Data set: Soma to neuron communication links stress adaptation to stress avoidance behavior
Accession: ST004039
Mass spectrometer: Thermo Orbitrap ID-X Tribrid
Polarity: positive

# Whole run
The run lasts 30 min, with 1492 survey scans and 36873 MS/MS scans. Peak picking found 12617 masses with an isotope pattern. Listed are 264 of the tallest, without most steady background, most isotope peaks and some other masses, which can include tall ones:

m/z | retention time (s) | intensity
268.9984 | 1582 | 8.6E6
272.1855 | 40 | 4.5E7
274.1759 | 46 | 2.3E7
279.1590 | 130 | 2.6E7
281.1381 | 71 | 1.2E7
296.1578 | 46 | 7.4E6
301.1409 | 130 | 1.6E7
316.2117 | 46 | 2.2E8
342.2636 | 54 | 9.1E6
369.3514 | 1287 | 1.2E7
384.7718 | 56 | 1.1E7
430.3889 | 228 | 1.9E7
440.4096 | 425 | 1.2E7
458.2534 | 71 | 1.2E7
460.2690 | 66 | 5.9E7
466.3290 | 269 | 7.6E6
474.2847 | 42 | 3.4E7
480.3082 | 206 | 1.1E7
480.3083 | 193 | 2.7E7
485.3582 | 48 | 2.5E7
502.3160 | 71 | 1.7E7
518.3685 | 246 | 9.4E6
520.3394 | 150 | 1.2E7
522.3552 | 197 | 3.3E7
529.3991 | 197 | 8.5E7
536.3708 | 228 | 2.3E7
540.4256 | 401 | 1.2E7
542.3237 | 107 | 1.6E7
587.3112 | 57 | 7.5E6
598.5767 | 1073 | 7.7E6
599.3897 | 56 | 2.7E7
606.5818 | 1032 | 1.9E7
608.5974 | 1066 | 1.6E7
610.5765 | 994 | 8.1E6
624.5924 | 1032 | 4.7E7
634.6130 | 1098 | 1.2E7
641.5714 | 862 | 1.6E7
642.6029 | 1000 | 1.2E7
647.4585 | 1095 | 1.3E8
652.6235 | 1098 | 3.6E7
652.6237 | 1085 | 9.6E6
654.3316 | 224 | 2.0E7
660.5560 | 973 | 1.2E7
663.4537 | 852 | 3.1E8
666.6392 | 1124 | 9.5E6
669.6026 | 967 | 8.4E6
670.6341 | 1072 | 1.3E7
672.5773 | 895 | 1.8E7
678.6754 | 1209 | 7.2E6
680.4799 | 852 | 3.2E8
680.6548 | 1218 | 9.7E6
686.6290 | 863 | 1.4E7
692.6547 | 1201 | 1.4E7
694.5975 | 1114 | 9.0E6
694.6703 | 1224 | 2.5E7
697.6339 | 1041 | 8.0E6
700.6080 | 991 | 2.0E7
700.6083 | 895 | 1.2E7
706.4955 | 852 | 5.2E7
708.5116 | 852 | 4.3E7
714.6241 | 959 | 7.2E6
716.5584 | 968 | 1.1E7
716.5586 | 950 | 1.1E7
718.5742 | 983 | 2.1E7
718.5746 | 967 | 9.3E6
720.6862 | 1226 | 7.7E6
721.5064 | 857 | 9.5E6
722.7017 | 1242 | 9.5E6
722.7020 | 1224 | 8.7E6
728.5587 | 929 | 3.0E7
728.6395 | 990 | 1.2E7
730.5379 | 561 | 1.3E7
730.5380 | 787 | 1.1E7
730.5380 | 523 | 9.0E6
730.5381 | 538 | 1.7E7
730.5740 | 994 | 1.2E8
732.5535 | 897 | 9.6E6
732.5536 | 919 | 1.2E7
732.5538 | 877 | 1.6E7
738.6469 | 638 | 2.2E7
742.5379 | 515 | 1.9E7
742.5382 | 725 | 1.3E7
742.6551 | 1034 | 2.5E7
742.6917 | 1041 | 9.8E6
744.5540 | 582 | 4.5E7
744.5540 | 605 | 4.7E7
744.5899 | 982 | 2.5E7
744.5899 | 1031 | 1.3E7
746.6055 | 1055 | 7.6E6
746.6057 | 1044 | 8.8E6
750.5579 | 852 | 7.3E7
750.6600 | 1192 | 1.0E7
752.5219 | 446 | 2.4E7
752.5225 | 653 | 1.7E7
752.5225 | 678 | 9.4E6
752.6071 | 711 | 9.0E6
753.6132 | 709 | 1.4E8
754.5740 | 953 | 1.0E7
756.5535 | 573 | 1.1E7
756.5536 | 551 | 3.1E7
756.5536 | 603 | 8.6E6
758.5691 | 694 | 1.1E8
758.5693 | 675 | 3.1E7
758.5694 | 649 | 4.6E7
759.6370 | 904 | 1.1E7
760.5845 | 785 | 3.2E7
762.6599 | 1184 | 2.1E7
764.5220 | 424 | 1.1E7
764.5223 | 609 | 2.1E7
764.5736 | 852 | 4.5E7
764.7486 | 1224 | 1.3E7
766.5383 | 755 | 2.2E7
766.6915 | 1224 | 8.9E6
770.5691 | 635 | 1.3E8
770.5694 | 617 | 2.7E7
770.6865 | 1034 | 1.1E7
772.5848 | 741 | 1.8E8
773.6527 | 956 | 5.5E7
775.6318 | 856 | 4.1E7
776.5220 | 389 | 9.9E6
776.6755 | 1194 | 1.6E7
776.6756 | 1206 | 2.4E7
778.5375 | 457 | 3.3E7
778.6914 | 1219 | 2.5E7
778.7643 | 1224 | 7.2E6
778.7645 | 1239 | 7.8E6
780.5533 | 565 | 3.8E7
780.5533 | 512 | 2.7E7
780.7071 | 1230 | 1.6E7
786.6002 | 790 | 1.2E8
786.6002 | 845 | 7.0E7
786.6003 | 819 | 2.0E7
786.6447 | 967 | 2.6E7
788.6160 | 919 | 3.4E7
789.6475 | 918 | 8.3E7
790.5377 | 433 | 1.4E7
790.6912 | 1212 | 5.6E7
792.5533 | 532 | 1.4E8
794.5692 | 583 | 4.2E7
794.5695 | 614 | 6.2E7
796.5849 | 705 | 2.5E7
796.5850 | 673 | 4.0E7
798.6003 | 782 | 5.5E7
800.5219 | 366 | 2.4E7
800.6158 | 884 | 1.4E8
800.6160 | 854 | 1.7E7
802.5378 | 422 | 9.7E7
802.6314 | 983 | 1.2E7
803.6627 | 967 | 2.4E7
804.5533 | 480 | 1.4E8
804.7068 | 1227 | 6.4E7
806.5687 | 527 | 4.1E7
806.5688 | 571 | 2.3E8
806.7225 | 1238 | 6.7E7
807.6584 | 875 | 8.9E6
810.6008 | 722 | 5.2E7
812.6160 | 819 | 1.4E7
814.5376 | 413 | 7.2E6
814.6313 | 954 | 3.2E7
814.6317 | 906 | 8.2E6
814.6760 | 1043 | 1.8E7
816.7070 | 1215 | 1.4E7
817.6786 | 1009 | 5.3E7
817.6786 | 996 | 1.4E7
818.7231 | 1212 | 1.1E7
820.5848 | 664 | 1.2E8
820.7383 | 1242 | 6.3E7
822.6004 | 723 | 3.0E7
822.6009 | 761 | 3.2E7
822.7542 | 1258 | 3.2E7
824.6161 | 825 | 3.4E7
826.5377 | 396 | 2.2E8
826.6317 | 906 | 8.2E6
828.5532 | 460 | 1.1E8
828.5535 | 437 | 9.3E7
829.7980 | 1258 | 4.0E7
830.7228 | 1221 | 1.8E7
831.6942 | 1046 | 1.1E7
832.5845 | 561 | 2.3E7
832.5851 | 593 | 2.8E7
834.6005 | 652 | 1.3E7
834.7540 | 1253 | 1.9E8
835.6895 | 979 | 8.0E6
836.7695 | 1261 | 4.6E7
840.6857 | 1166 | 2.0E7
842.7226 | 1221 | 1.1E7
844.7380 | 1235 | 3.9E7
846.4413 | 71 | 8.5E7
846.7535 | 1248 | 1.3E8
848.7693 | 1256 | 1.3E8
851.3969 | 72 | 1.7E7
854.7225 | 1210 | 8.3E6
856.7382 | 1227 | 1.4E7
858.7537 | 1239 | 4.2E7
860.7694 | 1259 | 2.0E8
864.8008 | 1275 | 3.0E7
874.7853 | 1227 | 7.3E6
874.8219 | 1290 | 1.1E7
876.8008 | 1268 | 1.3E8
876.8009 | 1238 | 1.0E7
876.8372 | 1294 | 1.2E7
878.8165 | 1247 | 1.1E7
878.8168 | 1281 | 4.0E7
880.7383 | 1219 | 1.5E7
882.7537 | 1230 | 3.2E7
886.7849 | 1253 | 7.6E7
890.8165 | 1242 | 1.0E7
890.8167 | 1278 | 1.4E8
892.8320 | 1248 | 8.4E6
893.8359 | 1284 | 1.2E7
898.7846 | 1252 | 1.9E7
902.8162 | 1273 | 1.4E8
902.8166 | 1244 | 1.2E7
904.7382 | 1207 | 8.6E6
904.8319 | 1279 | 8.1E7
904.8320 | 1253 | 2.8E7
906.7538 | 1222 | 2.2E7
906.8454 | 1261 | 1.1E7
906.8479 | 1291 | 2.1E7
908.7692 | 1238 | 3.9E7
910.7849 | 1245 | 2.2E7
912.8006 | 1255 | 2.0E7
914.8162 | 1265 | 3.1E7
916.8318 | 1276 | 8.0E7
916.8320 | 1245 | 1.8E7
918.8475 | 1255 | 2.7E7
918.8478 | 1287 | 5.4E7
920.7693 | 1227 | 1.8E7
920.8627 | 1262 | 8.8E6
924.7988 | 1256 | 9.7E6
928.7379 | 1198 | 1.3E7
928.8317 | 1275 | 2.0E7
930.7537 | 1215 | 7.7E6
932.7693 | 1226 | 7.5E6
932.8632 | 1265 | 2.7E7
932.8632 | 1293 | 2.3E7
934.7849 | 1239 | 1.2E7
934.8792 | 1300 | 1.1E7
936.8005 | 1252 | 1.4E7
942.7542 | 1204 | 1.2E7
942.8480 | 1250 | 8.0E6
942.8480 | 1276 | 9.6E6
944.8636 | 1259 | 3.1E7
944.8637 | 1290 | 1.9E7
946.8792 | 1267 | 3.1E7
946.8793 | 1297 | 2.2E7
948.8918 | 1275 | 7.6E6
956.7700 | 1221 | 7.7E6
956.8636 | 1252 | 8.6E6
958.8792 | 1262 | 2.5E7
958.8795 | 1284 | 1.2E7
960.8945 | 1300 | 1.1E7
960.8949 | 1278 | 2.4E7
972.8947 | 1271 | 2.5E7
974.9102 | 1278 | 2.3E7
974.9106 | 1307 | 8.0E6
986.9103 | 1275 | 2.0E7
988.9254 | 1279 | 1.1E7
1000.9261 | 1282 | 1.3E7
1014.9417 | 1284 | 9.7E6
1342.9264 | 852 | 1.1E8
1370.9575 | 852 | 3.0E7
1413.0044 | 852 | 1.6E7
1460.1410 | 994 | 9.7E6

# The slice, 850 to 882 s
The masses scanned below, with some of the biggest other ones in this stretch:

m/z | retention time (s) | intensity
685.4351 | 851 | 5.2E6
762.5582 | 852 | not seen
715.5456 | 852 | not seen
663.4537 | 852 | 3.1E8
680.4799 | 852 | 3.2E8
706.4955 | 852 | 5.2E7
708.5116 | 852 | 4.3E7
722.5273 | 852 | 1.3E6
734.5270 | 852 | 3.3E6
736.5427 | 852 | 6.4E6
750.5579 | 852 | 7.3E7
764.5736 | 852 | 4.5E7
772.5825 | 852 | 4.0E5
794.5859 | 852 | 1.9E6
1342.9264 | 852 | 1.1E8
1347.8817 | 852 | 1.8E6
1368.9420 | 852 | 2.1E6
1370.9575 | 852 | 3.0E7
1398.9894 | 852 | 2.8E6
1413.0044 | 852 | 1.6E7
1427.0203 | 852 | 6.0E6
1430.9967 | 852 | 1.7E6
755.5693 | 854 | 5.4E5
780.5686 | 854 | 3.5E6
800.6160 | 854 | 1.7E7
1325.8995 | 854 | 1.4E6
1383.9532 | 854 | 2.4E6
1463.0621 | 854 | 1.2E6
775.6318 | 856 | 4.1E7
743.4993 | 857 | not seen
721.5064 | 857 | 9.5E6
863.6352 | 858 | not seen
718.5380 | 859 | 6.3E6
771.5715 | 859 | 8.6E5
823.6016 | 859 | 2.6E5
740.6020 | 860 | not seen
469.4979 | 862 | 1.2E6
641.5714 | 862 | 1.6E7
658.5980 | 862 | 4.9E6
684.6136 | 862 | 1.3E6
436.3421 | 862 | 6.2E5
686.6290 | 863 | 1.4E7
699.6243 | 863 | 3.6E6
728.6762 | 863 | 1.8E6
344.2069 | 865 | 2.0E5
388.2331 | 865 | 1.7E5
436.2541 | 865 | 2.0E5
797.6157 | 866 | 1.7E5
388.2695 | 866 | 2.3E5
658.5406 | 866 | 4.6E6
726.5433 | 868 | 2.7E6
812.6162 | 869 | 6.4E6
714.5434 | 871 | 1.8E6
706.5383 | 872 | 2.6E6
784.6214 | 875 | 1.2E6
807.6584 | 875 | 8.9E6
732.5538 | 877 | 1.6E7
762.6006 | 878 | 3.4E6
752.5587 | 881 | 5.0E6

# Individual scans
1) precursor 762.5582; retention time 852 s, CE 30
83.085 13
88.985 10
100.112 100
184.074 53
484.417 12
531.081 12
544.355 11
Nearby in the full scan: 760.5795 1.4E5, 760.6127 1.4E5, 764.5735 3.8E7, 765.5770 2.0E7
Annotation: Fragments with one fitting formula: 100.112 C6H14N+, 83.085 C6H11+.

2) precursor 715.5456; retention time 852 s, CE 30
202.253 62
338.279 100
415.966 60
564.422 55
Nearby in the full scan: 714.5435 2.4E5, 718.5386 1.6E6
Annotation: Ion formula probably C40H77NO7P+. What was isolated is the M+1 isotope of that ion.

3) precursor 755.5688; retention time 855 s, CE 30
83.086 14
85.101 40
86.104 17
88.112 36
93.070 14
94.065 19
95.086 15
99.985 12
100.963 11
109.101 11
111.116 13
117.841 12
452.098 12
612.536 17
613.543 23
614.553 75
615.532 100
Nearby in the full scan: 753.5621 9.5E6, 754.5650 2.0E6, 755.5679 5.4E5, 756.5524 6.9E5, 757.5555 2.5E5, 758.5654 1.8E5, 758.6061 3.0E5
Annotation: Composition C42H80N2O7P+; not identified further. This ion alone may not settle the call.
Peaks: 83.086 = C6H11+ | 85.101 = C6H13+ | 88.112 = C5H14N+ | 93.070 = C7H9+ | 94.065 = C6H8N+ | 95.086 = C7H11+ | 109.101 = C8H13+ | 111.116 = C8H15+ | 613.543 = C36H74N2O3P+ | 615.532 = C40H71O4+

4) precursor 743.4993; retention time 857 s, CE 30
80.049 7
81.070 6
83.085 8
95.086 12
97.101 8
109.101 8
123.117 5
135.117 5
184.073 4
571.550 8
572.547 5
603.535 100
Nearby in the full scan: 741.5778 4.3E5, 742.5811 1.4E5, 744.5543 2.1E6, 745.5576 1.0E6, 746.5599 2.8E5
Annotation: Ion formula probably C42H73NaO7P+. This ion alone may not settle the call.
Peaks: 81.070 = C6H9+ | 83.085 = C6H11+ | 95.086 = C7H11+ | 97.101 = C7H13+ | 109.101 = C8H13+ | 123.117 = C9H15+ | 135.117 = C10H15+ | 603.535 = C39H71O4+

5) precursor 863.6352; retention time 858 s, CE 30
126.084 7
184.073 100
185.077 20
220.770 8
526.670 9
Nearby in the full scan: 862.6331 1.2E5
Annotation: Probably PC 42:6, C50H88NO8P, as [M+H]+. What was isolated is the M+1 isotope of that ion.

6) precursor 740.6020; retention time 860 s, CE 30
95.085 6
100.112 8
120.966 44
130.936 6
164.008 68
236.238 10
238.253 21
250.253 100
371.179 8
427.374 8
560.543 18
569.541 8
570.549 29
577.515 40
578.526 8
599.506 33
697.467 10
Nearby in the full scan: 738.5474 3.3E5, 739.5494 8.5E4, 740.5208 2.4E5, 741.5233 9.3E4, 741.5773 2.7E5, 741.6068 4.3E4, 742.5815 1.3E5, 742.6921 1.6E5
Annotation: Fragments with one fitting formula: 100.112 C6H14N+, 95.085 C7H11+.

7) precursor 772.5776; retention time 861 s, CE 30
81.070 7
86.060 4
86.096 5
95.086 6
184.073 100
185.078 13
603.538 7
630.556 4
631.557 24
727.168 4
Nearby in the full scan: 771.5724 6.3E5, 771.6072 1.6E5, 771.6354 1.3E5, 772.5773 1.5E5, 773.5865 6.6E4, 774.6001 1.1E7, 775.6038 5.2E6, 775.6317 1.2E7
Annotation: Losses from the precursor: C2H8NO4P to 631.557. Fragments with one fitting formula: 95.086 C7H11+, 86.096 C5H12N+, 81.070 C6H9+.

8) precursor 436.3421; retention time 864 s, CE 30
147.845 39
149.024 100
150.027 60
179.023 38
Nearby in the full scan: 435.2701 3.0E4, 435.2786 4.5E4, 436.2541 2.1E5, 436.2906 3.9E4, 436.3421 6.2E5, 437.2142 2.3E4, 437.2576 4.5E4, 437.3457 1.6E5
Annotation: Ion formula probably C26H46NO4+.

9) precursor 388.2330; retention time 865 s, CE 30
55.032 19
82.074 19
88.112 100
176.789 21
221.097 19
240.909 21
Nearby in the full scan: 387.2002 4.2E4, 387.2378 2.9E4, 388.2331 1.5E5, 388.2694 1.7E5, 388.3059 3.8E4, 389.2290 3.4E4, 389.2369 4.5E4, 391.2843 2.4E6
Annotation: Fragments with one fitting formula: 88.112 C5H14N+. The spectrum may be mixed.

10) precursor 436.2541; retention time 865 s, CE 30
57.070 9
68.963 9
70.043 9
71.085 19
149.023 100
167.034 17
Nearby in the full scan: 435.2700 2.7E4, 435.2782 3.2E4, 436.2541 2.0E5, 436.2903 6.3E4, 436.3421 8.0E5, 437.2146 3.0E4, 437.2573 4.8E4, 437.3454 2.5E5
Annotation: Fragments with one fitting formula: 71.085 C5H11+, 57.070 C4H9+. The spectrum may be mixed.

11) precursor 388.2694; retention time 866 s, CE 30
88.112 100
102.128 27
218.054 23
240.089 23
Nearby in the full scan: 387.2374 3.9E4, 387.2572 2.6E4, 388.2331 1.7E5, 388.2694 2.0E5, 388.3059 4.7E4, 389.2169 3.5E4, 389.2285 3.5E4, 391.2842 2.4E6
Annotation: Ion formula probably C20H38NO6+. The spectrum may be mixed.
Peaks: 88.112 = C5H14N+ | 102.128 = C6H16N+
Chance of each structure for C20H34O6 [M+NH4]+: 0.14 TXB2, CCCCCC(O)C=CC1OC(O)CC(O)C1CC=CCCCC(=O)O | 0.86 none of these

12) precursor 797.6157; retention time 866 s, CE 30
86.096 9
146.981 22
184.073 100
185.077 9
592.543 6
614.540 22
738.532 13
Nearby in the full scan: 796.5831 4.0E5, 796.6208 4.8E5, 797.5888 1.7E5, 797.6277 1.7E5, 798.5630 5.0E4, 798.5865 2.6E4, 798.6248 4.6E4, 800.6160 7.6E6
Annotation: Ion formula probably C43H87N2NaO7P+. This scan alone may not settle the call.
Peaks: 86.096 = C5H12N+ | 146.981 = C2H5NaO4P+

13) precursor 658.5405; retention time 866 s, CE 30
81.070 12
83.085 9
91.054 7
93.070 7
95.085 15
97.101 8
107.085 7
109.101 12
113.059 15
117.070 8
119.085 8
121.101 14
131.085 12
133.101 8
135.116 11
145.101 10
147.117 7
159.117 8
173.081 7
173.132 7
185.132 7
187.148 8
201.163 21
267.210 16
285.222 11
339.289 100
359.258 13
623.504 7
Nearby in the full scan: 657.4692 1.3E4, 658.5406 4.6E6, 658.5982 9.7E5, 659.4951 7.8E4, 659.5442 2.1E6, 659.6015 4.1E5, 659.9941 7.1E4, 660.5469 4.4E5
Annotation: The fragments point to diacylglycerol: DG 18:1_20:5, C41H68O5, [M+NH4]+.
Peaks: 81.070 = C6H9+ | 83.085 = C6H11+ | 91.054 = C7H7+ | 93.070 = C7H9+ | 95.085 = C7H11+ | 97.101 = C7H13+ | 107.085 = C8H11+ | 109.101 = C8H13+ | 113.059 = C6H9O2+ | 117.070 = C9H9+ | 119.085 = C9H11+ | 121.101 = C9H13+ | 131.085 = C10H11+ | 133.101 = C10H13+ | 135.116 = C10H15+ | 145.101 = C11H13+ | 147.117 = C11H15+ | 159.117 = C12H15+ | 173.081 = C8H13O4+ | 173.132 = C13H17+ | 185.132 = C14H17+ | 187.148 = C14H19+ | 201.163 = C15H21+ | 267.210 = C20H27+ | 285.222 = C20H29O+ | 339.289 = C21H39O3+ | 359.258 = C23H35O3+ | 623.504 = C41H67O4+ (loss of H2O + NH3)

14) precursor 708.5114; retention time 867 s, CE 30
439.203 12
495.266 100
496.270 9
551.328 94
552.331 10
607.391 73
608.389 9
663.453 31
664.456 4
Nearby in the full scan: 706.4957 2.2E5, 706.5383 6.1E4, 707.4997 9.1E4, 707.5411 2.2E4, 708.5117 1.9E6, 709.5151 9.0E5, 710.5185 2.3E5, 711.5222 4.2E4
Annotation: Formula candidates: C44H71NO4P+ 0.50. The first would be C44H70NO4P as [M+H]+. If C44H71NO4P+: peaks explained: 663.453 C42H64O4P+, 607.391 C38H56O4P+, 551.328 C34H48O4P+, 495.266 C30H40O4P+, 439.203 C26H32O4P+. Losses from the precursor: C2H7N to 663.453.

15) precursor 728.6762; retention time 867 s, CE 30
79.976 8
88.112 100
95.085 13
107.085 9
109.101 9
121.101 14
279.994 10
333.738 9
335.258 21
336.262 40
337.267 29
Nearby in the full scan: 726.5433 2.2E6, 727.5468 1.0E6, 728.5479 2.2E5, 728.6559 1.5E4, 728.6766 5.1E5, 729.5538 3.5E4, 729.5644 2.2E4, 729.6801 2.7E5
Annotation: Fragments with one fitting formula: 121.101 C9H13+, 109.101 C8H13+, 107.085 C8H11+, 95.085 C7H11+, 88.112 C5H14N+.

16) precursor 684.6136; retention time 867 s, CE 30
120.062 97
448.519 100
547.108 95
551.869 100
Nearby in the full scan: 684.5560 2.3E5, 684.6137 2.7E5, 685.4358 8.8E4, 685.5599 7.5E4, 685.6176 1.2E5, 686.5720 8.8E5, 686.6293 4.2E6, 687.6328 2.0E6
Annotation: Ion formula probably C41H82NO6+. This scan alone may not settle the call.

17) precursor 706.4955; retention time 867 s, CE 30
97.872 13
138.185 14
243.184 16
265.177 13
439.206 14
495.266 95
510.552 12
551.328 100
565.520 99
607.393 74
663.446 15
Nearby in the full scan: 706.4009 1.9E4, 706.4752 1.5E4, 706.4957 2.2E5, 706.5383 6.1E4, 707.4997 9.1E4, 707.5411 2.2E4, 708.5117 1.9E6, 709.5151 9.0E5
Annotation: Formula candidates: C44H69NO4P+ 0.32.

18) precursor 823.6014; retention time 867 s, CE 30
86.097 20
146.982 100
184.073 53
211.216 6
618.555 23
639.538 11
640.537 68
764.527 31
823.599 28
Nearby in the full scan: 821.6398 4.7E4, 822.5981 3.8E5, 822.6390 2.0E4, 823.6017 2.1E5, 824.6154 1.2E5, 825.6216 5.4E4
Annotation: Losses from the precursor: C3H9N to 764.527. Fragments with one fitting formula: 86.097 C5H12N+.

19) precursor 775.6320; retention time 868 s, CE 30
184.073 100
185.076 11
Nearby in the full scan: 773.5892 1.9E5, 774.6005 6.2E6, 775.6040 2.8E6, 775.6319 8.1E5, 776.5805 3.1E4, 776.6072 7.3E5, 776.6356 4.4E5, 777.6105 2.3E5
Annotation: Probably SM 38:1;O3, C43H88N2O7P, as [M]+. The spectrum may be mixed.
Peaks: 184.073 = C5H15NO4P+

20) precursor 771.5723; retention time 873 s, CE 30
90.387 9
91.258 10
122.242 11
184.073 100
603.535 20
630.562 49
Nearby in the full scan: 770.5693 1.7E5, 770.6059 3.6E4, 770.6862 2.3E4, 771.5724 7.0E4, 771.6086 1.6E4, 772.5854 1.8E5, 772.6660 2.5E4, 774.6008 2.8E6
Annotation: Composition C43H81NO8P+; not identified further. What was isolated is the M+1 isotope of that ion.

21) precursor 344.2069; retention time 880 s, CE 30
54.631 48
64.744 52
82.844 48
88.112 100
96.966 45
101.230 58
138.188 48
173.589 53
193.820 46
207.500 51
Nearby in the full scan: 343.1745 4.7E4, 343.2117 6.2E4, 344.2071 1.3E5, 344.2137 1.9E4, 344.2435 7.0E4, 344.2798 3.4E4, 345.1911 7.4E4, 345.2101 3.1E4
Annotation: Ion formula probably C17H30NO6+. This ion alone may not settle the call. Much of the strong signal is not assigned to this ion. The spectrum may be mixed.

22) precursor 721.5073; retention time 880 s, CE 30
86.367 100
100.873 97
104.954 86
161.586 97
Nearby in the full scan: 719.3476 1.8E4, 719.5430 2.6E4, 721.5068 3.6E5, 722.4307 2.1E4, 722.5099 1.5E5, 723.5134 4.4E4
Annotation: Ion formula probably C44H70N2O4P+. This ion alone may not settle the call. Much of the strong signal is not assigned to this ion.

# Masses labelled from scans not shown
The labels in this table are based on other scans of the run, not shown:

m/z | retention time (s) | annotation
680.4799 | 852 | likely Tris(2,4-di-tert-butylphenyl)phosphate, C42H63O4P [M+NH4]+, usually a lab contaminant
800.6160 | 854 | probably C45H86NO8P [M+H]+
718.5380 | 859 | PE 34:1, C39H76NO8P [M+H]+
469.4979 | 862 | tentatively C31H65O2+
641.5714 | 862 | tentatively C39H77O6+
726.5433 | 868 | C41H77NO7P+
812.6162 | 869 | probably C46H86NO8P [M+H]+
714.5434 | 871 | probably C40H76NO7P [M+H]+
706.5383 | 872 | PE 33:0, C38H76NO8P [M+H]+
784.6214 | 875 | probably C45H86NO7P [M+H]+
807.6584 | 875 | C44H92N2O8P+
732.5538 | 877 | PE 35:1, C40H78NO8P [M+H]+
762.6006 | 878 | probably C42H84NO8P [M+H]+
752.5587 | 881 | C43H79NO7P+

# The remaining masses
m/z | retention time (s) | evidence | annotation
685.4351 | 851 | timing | probably [M+Na]+ of the molecule that gives 680.4799 (likely Tris(2,4-di-tert-butylphenyl)phosphate), usually a lab contaminant
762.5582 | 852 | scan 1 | not assigned
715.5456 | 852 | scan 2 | perhaps an isotope peak of C40H77NO7P+ (not in the survey scan, so doubtful)
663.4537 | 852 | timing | probably [M+H]+ of the molecule that gives 680.4799 (likely Tris(2,4-di-tert-butylphenyl)phosphate), usually a lab contaminant
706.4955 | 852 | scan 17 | not assigned
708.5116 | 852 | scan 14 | not assigned
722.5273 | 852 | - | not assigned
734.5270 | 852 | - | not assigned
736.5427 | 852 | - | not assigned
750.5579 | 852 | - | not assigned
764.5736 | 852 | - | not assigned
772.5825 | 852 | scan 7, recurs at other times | not assigned (perhaps background, or a peak's tail)
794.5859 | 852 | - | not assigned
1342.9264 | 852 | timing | probably [2M+NH4]+ of the molecule that gives 680.4799 (likely Tris(2,4-di-tert-butylphenyl)phosphate), usually a lab contaminant
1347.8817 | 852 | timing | probably [2M+Na]+ of the molecule that gives 680.4799 (likely Tris(2,4-di-tert-butylphenyl)phosphate), usually a lab contaminant
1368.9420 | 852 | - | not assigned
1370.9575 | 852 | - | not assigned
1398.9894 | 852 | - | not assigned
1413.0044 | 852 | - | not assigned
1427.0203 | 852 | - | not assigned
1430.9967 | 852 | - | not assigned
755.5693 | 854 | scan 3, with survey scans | probably an isotope peak of 754.5655, and not the ion that its scan alone suggests
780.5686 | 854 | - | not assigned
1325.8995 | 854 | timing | probably [2M+H]+ of the molecule that gives 680.4799 (likely Tris(2,4-di-tert-butylphenyl)phosphate), usually a lab contaminant
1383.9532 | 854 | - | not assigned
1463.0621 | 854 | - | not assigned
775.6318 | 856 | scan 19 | likely SM 38:1;O3, C43H88N2O7P [M]+ (the spectrum may be mixed)
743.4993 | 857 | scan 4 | tentatively C42H73NaO7P+ (not in the survey scan, so doubtful)
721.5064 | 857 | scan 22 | tentatively C44H70N2O4P+ (the spectrum may be mixed)
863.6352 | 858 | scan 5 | perhaps an isotope peak of C50H89NO8P+ (not in the survey scan, so doubtful)
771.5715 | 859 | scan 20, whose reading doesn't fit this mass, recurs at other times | not assigned (perhaps background, or a peak's tail)
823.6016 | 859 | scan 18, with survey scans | probably an isotope peak of 822.5983
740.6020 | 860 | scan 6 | not assigned
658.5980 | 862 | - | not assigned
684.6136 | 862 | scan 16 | tentatively C41H82NO6+
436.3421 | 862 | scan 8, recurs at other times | tentatively C26H46NO4+ (perhaps background, or a peak's tail)
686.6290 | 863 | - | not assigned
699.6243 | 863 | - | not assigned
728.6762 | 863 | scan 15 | not assigned
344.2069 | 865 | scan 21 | tentatively C17H30NO6+ (the spectrum may be mixed)
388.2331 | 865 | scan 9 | not assigned
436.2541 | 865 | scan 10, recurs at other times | not assigned (perhaps background, or a peak's tail)
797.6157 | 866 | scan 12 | tentatively C43H87N2NaO7P+
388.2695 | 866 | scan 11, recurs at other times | tentatively C20H38NO6+ (the spectrum may be mixed) (perhaps background, or a peak's tail)
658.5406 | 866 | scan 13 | DG 18:1_20:5, C41H68O5 [M+NH4]+

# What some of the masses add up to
- At 852 s, 6 masses probably come from one molecule, likely Tris(2,4-di-tert-butylphenyl)phosphate (C42H63O4P), usually a lab contaminant: 680.4799 [M+NH4]+, 663.4537 [M+H]+, 685.4351 [M+Na]+, 1325.8995 [2M+H]+, 1347.8817 [2M+Na]+ and 1342.9264 [2M+NH4]+.